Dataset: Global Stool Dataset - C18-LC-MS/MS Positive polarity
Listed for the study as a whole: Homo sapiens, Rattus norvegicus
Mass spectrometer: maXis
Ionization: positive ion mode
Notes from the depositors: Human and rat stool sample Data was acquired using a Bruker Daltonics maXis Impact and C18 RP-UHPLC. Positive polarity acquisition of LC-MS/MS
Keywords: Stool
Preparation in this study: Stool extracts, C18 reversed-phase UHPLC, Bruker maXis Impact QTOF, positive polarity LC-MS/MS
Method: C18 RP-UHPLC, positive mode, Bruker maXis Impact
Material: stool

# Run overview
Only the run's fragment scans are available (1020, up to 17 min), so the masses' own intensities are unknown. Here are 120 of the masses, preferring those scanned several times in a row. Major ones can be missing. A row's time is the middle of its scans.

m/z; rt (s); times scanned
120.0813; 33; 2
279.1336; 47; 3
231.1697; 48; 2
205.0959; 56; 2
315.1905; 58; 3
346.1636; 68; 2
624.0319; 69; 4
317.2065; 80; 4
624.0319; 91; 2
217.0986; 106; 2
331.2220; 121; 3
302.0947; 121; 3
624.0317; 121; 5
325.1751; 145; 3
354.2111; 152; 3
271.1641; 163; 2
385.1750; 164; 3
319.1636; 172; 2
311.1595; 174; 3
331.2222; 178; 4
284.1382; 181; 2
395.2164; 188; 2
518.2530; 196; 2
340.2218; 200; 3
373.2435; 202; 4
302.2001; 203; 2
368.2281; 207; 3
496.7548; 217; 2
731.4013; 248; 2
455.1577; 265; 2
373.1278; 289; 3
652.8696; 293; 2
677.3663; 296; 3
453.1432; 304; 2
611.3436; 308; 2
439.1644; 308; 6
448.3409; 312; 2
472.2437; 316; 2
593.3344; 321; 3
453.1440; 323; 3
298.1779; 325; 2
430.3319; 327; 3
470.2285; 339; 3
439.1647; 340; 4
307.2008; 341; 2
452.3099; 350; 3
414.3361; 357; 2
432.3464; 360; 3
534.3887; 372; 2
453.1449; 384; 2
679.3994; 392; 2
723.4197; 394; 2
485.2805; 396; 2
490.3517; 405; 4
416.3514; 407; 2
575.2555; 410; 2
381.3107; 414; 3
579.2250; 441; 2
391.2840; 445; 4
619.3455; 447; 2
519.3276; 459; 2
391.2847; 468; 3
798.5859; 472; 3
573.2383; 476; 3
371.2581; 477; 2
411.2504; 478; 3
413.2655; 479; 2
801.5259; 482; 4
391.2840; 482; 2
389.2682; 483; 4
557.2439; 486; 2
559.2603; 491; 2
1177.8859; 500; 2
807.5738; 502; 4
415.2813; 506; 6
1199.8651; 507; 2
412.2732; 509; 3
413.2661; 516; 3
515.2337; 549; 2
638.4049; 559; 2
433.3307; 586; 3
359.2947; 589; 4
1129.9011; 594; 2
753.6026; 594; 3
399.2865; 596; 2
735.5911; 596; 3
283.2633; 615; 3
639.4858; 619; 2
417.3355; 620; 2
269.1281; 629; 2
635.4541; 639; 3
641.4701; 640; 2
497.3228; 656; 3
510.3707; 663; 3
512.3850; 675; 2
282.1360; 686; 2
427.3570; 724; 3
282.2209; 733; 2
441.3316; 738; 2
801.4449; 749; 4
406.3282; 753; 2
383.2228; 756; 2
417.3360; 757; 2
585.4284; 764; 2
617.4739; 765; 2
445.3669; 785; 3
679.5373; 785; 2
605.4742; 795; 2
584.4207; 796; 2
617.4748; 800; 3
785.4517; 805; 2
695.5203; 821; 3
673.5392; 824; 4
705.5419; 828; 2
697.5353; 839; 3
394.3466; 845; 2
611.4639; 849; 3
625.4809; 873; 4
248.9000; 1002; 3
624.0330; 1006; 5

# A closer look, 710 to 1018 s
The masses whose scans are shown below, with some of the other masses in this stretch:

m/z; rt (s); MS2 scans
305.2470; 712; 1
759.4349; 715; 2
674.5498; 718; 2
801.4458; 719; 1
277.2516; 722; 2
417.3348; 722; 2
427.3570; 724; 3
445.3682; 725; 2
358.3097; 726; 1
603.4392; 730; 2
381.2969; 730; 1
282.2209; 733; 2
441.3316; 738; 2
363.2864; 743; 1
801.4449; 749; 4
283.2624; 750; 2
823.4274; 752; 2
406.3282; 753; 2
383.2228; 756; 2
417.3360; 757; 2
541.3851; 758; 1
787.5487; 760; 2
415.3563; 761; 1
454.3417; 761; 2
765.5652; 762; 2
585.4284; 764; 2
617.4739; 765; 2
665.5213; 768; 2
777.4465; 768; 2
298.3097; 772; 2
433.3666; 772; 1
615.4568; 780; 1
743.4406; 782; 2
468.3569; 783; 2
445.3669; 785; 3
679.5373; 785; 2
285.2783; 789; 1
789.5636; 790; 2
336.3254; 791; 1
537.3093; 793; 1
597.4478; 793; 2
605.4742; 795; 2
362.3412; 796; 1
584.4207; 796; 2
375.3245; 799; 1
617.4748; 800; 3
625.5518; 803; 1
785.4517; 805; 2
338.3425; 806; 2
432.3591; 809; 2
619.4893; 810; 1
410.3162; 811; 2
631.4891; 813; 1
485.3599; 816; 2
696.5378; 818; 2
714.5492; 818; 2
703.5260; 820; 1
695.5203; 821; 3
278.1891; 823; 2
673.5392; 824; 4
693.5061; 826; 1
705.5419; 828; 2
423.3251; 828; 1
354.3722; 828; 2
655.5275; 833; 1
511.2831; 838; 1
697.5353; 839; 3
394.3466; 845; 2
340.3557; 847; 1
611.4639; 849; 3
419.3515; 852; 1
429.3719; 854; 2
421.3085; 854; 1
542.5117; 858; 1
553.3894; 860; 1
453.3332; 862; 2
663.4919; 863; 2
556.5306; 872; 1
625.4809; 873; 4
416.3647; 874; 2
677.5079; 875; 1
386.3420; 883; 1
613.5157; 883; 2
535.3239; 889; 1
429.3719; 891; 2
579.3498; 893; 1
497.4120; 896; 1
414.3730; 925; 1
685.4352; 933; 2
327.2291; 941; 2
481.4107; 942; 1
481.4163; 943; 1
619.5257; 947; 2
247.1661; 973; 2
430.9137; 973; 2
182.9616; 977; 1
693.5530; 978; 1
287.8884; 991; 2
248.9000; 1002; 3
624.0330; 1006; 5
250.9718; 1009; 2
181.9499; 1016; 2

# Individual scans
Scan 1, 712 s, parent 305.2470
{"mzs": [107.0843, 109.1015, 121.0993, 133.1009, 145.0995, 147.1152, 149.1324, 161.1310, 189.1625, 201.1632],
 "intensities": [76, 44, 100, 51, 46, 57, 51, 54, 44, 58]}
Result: Composition C20H33O2+; not identified further.

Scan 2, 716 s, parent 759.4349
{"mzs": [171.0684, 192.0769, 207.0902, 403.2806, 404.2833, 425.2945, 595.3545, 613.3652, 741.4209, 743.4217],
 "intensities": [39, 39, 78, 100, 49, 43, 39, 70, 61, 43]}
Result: Losses from the precursor: H2O to 741.4209.

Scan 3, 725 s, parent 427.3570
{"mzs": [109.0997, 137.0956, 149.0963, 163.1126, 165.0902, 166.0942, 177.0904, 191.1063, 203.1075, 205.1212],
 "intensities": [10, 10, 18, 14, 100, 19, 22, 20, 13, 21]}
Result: Composition C29H47O2+; not identified further. Confidence 0.94. Likely class: Prenol lipids.
Assigned peaks:
205.1212 C13H17O2+
191.1063 C12H15O2+
177.0904 C11H13O2+
165.0902 C10H13O2+
149.0963 C10H13O+
137.0956 C9H13O+
Chance of each structure for C29H46O2 [M+H]+:
CC(C)=CCCC(C)=CCCC(C)CCCC1(C)CCc2c(C)c(O)c(C)c(C)c2O1: 0.48
something else: 0.52

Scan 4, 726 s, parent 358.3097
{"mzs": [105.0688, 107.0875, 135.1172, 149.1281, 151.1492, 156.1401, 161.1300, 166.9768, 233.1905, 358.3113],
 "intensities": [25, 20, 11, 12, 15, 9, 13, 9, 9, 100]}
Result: Ion formula probably C24H40NO+.

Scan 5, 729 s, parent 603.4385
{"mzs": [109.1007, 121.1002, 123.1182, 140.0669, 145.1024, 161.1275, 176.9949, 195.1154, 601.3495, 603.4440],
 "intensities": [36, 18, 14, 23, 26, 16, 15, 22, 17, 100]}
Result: Fragments with one fitting formula: 121.1002 C9H13+, 109.1007 C8H13+.

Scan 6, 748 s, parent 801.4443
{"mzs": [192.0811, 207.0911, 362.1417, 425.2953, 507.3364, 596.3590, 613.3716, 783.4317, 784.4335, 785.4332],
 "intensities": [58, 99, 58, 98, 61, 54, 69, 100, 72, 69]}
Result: Losses from the precursor: H2O to 783.4317.

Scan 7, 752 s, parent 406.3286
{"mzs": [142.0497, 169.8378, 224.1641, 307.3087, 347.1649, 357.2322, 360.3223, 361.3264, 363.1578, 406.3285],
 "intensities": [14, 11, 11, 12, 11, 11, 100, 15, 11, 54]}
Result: Composition C23H45NNaO3+; not identified further. Another ion of the same compound would help confirm this. Confidence 0.90.
Assigned peaks:
406.3285 C23H45NNaO3+ (precursor)
360.3223 C22H43NNaO+ loss of CH2O2
224.1641 C13H22NO2+

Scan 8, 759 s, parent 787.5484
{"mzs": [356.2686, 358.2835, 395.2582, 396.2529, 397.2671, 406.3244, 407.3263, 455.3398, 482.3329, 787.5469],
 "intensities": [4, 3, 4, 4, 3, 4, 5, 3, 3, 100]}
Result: Ion formula probably C48H76NaO7+. Another ion of the same compound would help confirm this.

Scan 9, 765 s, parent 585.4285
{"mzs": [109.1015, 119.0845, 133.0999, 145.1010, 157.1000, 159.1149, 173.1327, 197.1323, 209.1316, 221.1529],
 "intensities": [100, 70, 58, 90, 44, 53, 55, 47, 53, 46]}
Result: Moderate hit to Antheraxanthin, CC(C=CC=C(C)C=CC1=C(C)CC(O)CC1(C)C)=CC=CC=C(C)C=CC=C(C)C=CC12OC1(C)CC(O)CC2(C)C; C40H56O3 as [M+H]+. The formula is firmer than the structure. Compound class: Prenol lipids.
Assigned peaks:
221.1529 C14H21O2+
209.1316 C16H17+
197.1323 C15H17+
173.1327 C13H17+
157.1000 C12H13+
145.1010 C11H13+
133.0999 C10H13+
119.0845 C9H11+
109.1015 C8H13+

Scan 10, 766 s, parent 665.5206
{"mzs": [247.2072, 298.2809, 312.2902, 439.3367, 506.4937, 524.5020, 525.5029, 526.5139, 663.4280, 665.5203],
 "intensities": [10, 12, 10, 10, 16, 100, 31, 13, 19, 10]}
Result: Ion formula probably C35H74N2O7P+. This scan alone may not settle the call. Confidence 0.72.
Assigned peaks:
665.5203 C35H74N2O7P+ (precursor)
524.5020 C33H66NO3+
506.4937 C33H64NO2+
312.2902 C19H38NO2+

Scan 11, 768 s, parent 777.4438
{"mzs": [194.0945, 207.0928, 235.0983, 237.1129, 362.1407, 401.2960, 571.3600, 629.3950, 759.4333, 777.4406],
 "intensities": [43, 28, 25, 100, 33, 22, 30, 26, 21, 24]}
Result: Losses from the precursor: H2O to 759.4333.

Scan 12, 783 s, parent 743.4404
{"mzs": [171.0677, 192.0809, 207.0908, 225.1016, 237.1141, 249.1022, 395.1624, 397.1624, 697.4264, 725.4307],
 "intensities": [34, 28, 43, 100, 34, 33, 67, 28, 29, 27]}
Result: Losses from the precursor: H2O to 725.4307.

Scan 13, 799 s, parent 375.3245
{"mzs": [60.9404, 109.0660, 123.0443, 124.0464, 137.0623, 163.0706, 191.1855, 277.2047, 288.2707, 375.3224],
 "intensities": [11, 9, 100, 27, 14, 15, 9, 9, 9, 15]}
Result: Likely formula C25H42O2 ([M+H]+, ion C25H43O2+). Confidence 0.74. Likely class: Phenols.
Assigned peaks:
375.3224 C25H43O2+ (precursor)
123.0443 C7H7O2+
Chance of each structure for C25H42O2 [M+H]+:
5-[(10E)-Nonadec-10-en-1-yl]benzene-1,3-diol, CCCCCCCCC=CCCCCCCCCCc1cc(O)cc(O)c1: 0.08
5-(14-Nonadecenyl)-1,3-benzenediol, CCCCC=CCCCCCCCCCCCCCc1cc(O)cc(O)c1: 0.05
something else: 0.87

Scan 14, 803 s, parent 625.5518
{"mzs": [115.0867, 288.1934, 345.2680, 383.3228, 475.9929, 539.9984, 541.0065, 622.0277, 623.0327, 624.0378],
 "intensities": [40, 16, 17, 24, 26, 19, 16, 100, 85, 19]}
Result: Composition C37H73N2O5+; not identified further. Much of the strong signal is not assigned to this ion.

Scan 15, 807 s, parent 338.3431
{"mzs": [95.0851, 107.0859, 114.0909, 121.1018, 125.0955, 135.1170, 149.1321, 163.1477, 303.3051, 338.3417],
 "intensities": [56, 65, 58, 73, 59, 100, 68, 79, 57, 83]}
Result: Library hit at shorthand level: FA 22:1 amide | C22H43NO | [M+H]+. Double-bond position and branching are not determined. (fatty acid amide).
Assigned peaks:
338.3417 C22H44NO+ (precursor)
303.3051 C22H39+ loss of H2O + NH3
163.1477 C12H19+
149.1321 C11H17+
135.1170 C10H15+
125.0955 C8H13O+
121.1018 C9H13+
114.0909 C6H12NO+
107.0859 C8H11+
95.0851 C7H11+

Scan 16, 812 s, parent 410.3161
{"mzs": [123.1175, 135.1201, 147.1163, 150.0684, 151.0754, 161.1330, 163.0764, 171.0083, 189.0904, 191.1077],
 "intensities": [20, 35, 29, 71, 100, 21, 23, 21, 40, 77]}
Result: Fragments with one fitting formula: 151.0754 C9H11O2+, 147.1163 C11H15+.

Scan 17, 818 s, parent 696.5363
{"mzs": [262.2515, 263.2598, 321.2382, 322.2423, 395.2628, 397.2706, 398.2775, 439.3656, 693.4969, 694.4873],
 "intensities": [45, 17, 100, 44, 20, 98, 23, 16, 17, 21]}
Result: Ion formula probably C40H74NO8+. This scan alone may not settle the call.

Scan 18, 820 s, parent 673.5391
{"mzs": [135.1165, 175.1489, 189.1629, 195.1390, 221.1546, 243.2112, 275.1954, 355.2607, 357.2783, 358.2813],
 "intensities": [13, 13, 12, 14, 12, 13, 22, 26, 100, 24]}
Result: Composition C42H73O6+; not identified further. Confidence 0.95. Likely class: Steroids and steroid derivatives.
Assigned peaks:
357.2783 C24H37O2+
355.2607 C24H35O2+
189.1629 C14H21+
135.1165 C10H15+

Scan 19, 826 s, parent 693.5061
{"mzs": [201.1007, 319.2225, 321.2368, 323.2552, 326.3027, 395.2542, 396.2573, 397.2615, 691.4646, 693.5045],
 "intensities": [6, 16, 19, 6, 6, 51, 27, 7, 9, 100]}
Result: Ion formula probably C42H70NaO6+. Another ion of the same compound would help confirm this.

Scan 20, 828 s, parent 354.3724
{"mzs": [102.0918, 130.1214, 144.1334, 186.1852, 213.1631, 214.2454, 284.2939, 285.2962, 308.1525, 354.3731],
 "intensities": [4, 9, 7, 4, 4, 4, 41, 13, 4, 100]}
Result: Likely formula C23H47NO ([M+H]+, ion C23H48NO+). Confidence 0.79.
Assigned peaks:
354.3731 C23H48NO+ (precursor)
284.2939 C18H38NO+ loss of C5H10
186.1852 C11H24NO+
130.1214 C7H16NO+
102.0918 C5H12NO+

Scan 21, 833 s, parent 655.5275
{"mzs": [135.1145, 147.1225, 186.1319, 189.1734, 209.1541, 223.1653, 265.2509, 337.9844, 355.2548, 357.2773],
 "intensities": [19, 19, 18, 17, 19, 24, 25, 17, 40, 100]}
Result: Ion formula probably C42H71O5+. Much of the strong signal is not assigned to this ion.

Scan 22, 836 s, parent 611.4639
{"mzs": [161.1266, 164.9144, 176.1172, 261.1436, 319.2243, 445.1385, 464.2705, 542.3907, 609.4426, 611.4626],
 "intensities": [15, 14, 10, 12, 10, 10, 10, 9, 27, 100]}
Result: Ion formula probably C37H64NaO5+.

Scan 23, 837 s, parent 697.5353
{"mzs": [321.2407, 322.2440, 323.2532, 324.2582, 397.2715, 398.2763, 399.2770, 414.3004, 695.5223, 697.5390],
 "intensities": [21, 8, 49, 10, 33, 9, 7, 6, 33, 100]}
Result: Ion formula probably C42H74NaO6+. Another ion of the same compound would help confirm this.

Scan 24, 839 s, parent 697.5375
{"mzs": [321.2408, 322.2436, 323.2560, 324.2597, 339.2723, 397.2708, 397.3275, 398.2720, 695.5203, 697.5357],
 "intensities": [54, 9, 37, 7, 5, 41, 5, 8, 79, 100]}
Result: Ion formula probably C42H74NaO6+. Another ion of the same compound would help confirm this. Confidence 0.82.
Assigned peaks:
697.5357 C42H74NaO6+ (precursor)
397.3275 C22H46NaO4+
397.2708 C24H38NaO3+
321.2408 C20H33O3+

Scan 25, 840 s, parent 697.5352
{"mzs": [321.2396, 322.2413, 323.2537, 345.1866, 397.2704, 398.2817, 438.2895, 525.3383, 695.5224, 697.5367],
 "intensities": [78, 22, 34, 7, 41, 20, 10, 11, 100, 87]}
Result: Ion formula probably C42H74NaO6+. Another ion of the same compound would help confirm this. Confidence 0.76.
Assigned peaks:
697.5367 C42H74NaO6+ (precursor)
397.2704 C24H38NaO3+
323.2537 C18H36NaO3+
321.2396 C18H34NaO3+

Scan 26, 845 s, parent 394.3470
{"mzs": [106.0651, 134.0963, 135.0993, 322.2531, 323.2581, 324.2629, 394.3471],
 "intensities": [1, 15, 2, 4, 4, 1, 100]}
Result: Likely DODPA, CC(C)(C)CC(C)(C)c1ccc(Nc2ccc(C(C)(C)CC(C)(C)C)cc2)cc1 (C28H43N, [M+H]+). Confidence 0.71. Likely class: Benzene and substituted derivatives.
Assigned peaks:
394.3471 C28H44N+ (precursor)
322.2531 C23H32N+ (piece *C(C)(C)c1ccc(Nc2ccc(C(C)(C)CC(C)(C)C)cc2)cc1)
134.0963 C9H12N+
106.0651 C7H8N+
Chance of each structure for C28H43N [M+H]+:
DODPA, CC(C)(C)CC(C)(C)c1ccc(Nc2ccc(C(C)(C)CC(C)(C)C)cc2)cc1: 0.71
CCCCCC(C)(C)c1ccc(Nc2ccc(C(C)(C)CCCCC)cc2)cc1: 0.12
CCC(C)(C)C(C)(C)c1ccc(Nc2ccc(C(C)(C)C(C)(C)CC)cc2)cc1: 0.04
something else: 0.13

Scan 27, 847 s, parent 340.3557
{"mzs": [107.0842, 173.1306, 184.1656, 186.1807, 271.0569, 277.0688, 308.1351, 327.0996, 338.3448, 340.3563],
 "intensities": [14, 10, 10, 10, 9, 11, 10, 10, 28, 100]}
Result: No confident match or formula.

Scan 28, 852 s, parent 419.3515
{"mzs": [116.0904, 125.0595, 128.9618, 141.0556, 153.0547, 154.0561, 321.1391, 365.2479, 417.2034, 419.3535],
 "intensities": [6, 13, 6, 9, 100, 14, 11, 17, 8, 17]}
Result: Ion formula probably C27H47O3+. Confidence 0.83.
Assigned peaks:
419.3535 C27H47O3+ (precursor)
153.0547 C8H9O3+
125.0595 C7H9O2+

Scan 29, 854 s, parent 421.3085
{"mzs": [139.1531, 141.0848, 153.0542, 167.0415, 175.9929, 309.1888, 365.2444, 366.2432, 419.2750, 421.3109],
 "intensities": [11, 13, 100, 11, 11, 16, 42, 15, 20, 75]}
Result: Losses from the precursor: C4H8 to 365.2444. Fragments with one fitting formula: 153.0542 C8H9O3+.

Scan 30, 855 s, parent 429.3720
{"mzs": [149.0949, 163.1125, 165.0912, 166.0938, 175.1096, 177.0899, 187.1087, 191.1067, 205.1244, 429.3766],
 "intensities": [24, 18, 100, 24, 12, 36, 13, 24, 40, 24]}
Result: Ion formula probably C29H49O2+. This scan alone may not settle the call. Confidence 0.88.
Assigned peaks:
429.3766 C29H49O2+ (precursor)
191.1067 C12H15O2+
177.0899 C11H13O2+
165.0912 C10H13O2+
149.0949 C10H13O+

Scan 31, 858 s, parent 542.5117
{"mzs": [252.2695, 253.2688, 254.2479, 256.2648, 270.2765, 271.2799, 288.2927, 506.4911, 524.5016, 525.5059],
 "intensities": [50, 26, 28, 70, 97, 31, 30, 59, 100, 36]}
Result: Likely formula C33H67NO4 ([M+H]+, ion C33H68NO4+). Much of the strong signal is not assigned to this ion.

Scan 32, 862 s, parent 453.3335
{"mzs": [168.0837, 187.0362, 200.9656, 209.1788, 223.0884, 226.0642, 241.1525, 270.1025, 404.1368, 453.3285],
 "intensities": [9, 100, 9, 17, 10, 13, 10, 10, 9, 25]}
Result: Ion formula probably C30H45O3+. This scan alone may not settle the call. Much of the strong signal is not assigned to this ion.

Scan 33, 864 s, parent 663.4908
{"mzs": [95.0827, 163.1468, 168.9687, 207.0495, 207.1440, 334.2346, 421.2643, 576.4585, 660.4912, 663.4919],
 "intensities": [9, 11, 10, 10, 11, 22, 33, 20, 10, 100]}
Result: Ion formula probably C36H68N2NaO7+.

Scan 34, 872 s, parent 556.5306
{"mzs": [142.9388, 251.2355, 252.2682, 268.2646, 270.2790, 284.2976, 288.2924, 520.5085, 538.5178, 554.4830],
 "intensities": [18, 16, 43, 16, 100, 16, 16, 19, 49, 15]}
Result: Ion formula probably C34H70NO4+. Confidence 0.80. Likely class: Sphingolipids.
Assigned peaks:
538.5178 C34H68NO3+ loss of H2O
520.5085 C34H66NO2+ loss of 2 H2O
270.2790 C17H36NO+
252.2682 C17H34N+
251.2355 C17H31O+

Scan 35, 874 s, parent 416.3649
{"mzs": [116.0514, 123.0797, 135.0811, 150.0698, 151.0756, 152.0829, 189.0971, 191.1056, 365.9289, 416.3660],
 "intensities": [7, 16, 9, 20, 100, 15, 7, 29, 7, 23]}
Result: Fragments with one fitting formula: 151.0756 C9H11O2+. Candidate ion formulas, none certain: C24H51NO2P+, score 0.10.

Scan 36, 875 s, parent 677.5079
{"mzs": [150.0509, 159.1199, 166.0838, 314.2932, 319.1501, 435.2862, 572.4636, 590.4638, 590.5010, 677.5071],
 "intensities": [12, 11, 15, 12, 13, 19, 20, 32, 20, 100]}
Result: Ion formula probably C37H70N2NaO7+. This spectrum alone may not be enough to confirm it.

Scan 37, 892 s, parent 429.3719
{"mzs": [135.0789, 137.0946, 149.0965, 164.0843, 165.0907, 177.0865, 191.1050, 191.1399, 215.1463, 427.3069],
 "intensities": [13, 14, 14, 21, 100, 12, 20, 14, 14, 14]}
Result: Composition C29H49O2+; not identified further.

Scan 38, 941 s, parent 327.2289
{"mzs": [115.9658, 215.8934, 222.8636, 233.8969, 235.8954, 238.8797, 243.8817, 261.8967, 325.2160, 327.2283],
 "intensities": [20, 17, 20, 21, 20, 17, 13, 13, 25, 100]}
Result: Unknown.

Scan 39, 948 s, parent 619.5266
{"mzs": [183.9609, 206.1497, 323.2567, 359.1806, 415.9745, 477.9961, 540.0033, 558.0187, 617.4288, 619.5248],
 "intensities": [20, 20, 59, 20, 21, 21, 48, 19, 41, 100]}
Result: Ion formula probably C37H72NaO5+. Another ion of the same compound would help confirm this. Much of the strong signal is not assigned to this ion.

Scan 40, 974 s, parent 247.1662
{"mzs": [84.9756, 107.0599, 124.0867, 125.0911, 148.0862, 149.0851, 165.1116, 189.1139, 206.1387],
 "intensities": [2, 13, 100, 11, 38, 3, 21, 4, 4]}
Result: Ion formula probably C12H19N6+. This scan alone may not settle the call. Confidence 0.83.
Assigned peaks:
206.1387 C10H16N5+ loss of C2H3N
148.0862 C8H10N3+ loss of C4H9N3
124.0867 C6H10N3+
107.0599 C6H7N2+

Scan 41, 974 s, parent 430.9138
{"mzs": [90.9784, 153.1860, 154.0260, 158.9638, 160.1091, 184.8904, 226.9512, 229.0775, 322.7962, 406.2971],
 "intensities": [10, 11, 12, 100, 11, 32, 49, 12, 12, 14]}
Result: Reads as salt cluster ion. This scan alone may not settle the call. Confidence 0.78.

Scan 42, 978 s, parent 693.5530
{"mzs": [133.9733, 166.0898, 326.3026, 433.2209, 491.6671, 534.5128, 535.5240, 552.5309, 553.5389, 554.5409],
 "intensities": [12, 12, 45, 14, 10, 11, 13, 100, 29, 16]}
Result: Tentatively the lipid PE-Cer 35:0;O3 (C37H77N2O7P, [M+H]+). Confidence 0.56.
Assigned peaks:
552.5309 C35H70NO3+

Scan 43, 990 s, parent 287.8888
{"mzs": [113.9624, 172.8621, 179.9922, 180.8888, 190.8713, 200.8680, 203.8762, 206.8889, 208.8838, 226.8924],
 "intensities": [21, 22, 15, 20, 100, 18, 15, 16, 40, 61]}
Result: Reads as inorganic or metal-containing ion. Confidence 0.65.

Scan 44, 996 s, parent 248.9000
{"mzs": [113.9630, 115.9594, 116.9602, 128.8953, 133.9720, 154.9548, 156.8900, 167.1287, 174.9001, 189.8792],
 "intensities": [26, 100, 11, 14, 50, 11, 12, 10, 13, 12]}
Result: Reads as inorganic or metal-containing ion. Confidence 0.65.

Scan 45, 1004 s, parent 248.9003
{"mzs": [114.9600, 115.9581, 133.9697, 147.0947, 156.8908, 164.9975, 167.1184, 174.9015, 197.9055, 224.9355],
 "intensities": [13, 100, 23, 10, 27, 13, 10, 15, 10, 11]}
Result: Reads as inorganic or metal-containing ion. Confidence 0.65.

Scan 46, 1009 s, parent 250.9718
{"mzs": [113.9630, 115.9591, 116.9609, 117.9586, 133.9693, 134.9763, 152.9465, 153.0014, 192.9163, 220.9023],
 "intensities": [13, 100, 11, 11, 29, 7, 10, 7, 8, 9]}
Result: Reads as inorganic or metal-containing ion. Confidence 0.65.

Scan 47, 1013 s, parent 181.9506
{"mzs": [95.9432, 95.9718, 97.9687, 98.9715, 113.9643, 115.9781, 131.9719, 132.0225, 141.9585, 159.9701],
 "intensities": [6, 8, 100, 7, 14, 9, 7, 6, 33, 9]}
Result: Reads as inorganic or metal-containing ion. Confidence 0.65.

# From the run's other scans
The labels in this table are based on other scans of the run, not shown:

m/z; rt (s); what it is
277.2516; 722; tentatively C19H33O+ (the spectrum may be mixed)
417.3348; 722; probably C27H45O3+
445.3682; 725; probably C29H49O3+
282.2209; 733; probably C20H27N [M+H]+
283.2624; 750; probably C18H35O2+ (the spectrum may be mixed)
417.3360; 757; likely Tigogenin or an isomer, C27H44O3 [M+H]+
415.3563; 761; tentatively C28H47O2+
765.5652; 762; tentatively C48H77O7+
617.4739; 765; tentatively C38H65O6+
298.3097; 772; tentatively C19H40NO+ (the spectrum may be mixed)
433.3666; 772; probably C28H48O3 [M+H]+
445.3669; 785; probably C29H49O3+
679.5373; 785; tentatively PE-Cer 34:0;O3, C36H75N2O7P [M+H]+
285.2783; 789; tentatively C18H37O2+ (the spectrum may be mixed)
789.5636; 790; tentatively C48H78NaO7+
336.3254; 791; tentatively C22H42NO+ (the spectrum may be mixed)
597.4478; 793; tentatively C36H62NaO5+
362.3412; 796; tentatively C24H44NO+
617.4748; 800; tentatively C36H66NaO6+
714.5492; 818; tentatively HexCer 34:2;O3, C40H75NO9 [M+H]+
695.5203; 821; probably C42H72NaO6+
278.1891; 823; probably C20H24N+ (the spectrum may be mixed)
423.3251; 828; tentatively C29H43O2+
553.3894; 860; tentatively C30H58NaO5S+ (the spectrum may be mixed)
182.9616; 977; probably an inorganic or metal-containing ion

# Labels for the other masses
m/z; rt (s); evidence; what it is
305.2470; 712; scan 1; probably C20H33O2+
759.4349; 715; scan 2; unassigned
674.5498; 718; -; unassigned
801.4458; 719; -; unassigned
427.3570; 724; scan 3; C29H47O2+
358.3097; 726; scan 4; tentatively C24H40NO+
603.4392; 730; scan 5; unassigned
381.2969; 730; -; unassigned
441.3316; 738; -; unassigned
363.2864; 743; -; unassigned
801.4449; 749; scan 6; unassigned
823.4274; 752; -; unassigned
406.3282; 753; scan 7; probably C23H45NNaO3+
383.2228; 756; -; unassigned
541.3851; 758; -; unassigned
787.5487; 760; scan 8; tentatively C48H76NaO7+
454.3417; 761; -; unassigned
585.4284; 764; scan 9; tentatively Antheraxanthin or an isomer, C40H56O3 [M+H]+
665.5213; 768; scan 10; tentatively C35H74N2O7P+
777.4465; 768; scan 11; unassigned
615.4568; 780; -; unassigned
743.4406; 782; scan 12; unassigned
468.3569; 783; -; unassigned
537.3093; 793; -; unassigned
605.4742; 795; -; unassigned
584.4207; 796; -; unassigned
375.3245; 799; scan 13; probably C25H42O2 [M+H]+
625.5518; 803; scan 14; probably C37H73N2O5+ (the spectrum may be mixed)
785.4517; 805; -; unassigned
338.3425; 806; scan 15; putatively FA 22:1 amide, C22H43NO [M+H]+, usually a lab contaminant
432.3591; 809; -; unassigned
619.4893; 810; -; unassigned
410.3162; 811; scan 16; unassigned
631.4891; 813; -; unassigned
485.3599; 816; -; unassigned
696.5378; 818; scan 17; tentatively C40H74NO8+
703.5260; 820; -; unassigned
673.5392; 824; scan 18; C42H73O6+
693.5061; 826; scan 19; tentatively C42H70NaO6+
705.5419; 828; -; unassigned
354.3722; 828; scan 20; probably C23H47NO [M+H]+
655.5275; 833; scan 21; tentatively C42H71O5+ (the spectrum may be mixed)
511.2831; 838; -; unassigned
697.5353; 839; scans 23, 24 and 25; tentatively C42H74NaO6+
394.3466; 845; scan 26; likely DODPA, C28H43N [M+H]+, usually a lab contaminant
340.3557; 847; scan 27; unassigned
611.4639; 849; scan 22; tentatively C37H64NaO5+
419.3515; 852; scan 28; tentatively C27H47O3+
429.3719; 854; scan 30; tentatively C29H49O2+
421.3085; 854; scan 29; unassigned
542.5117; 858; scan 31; probably C33H67NO4 [M+H]+ (the spectrum may be mixed)
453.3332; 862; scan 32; tentatively C30H45O3+ (the spectrum may be mixed)
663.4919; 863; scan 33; tentatively C36H68N2NaO7+
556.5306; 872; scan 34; tentatively C34H70NO4+
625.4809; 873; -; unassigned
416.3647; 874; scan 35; unassigned
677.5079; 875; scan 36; tentatively C37H70N2NaO7+
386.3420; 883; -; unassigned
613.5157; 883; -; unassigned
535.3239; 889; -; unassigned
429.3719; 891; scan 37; probably C29H49O2+
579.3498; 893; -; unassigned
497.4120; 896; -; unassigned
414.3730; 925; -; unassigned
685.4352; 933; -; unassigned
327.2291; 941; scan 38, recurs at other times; unassigned (perhaps background, or a peak's tail)
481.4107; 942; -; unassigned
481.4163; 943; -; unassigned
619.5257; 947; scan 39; tentatively C37H72NaO5+ (the spectrum may be mixed)
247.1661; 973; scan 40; tentatively C12H19N6+
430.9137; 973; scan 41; probably a salt cluster ion
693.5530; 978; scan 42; tentatively PE-Cer 35:0;O3, C37H77N2O7P [M+H]+
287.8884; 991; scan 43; probably an inorganic or metal-containing ion
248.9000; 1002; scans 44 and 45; probably an inorganic or metal-containing ion
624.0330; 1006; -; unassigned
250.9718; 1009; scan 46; probably an inorganic or metal-containing ion
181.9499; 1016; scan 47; probably an inorganic or metal-containing ion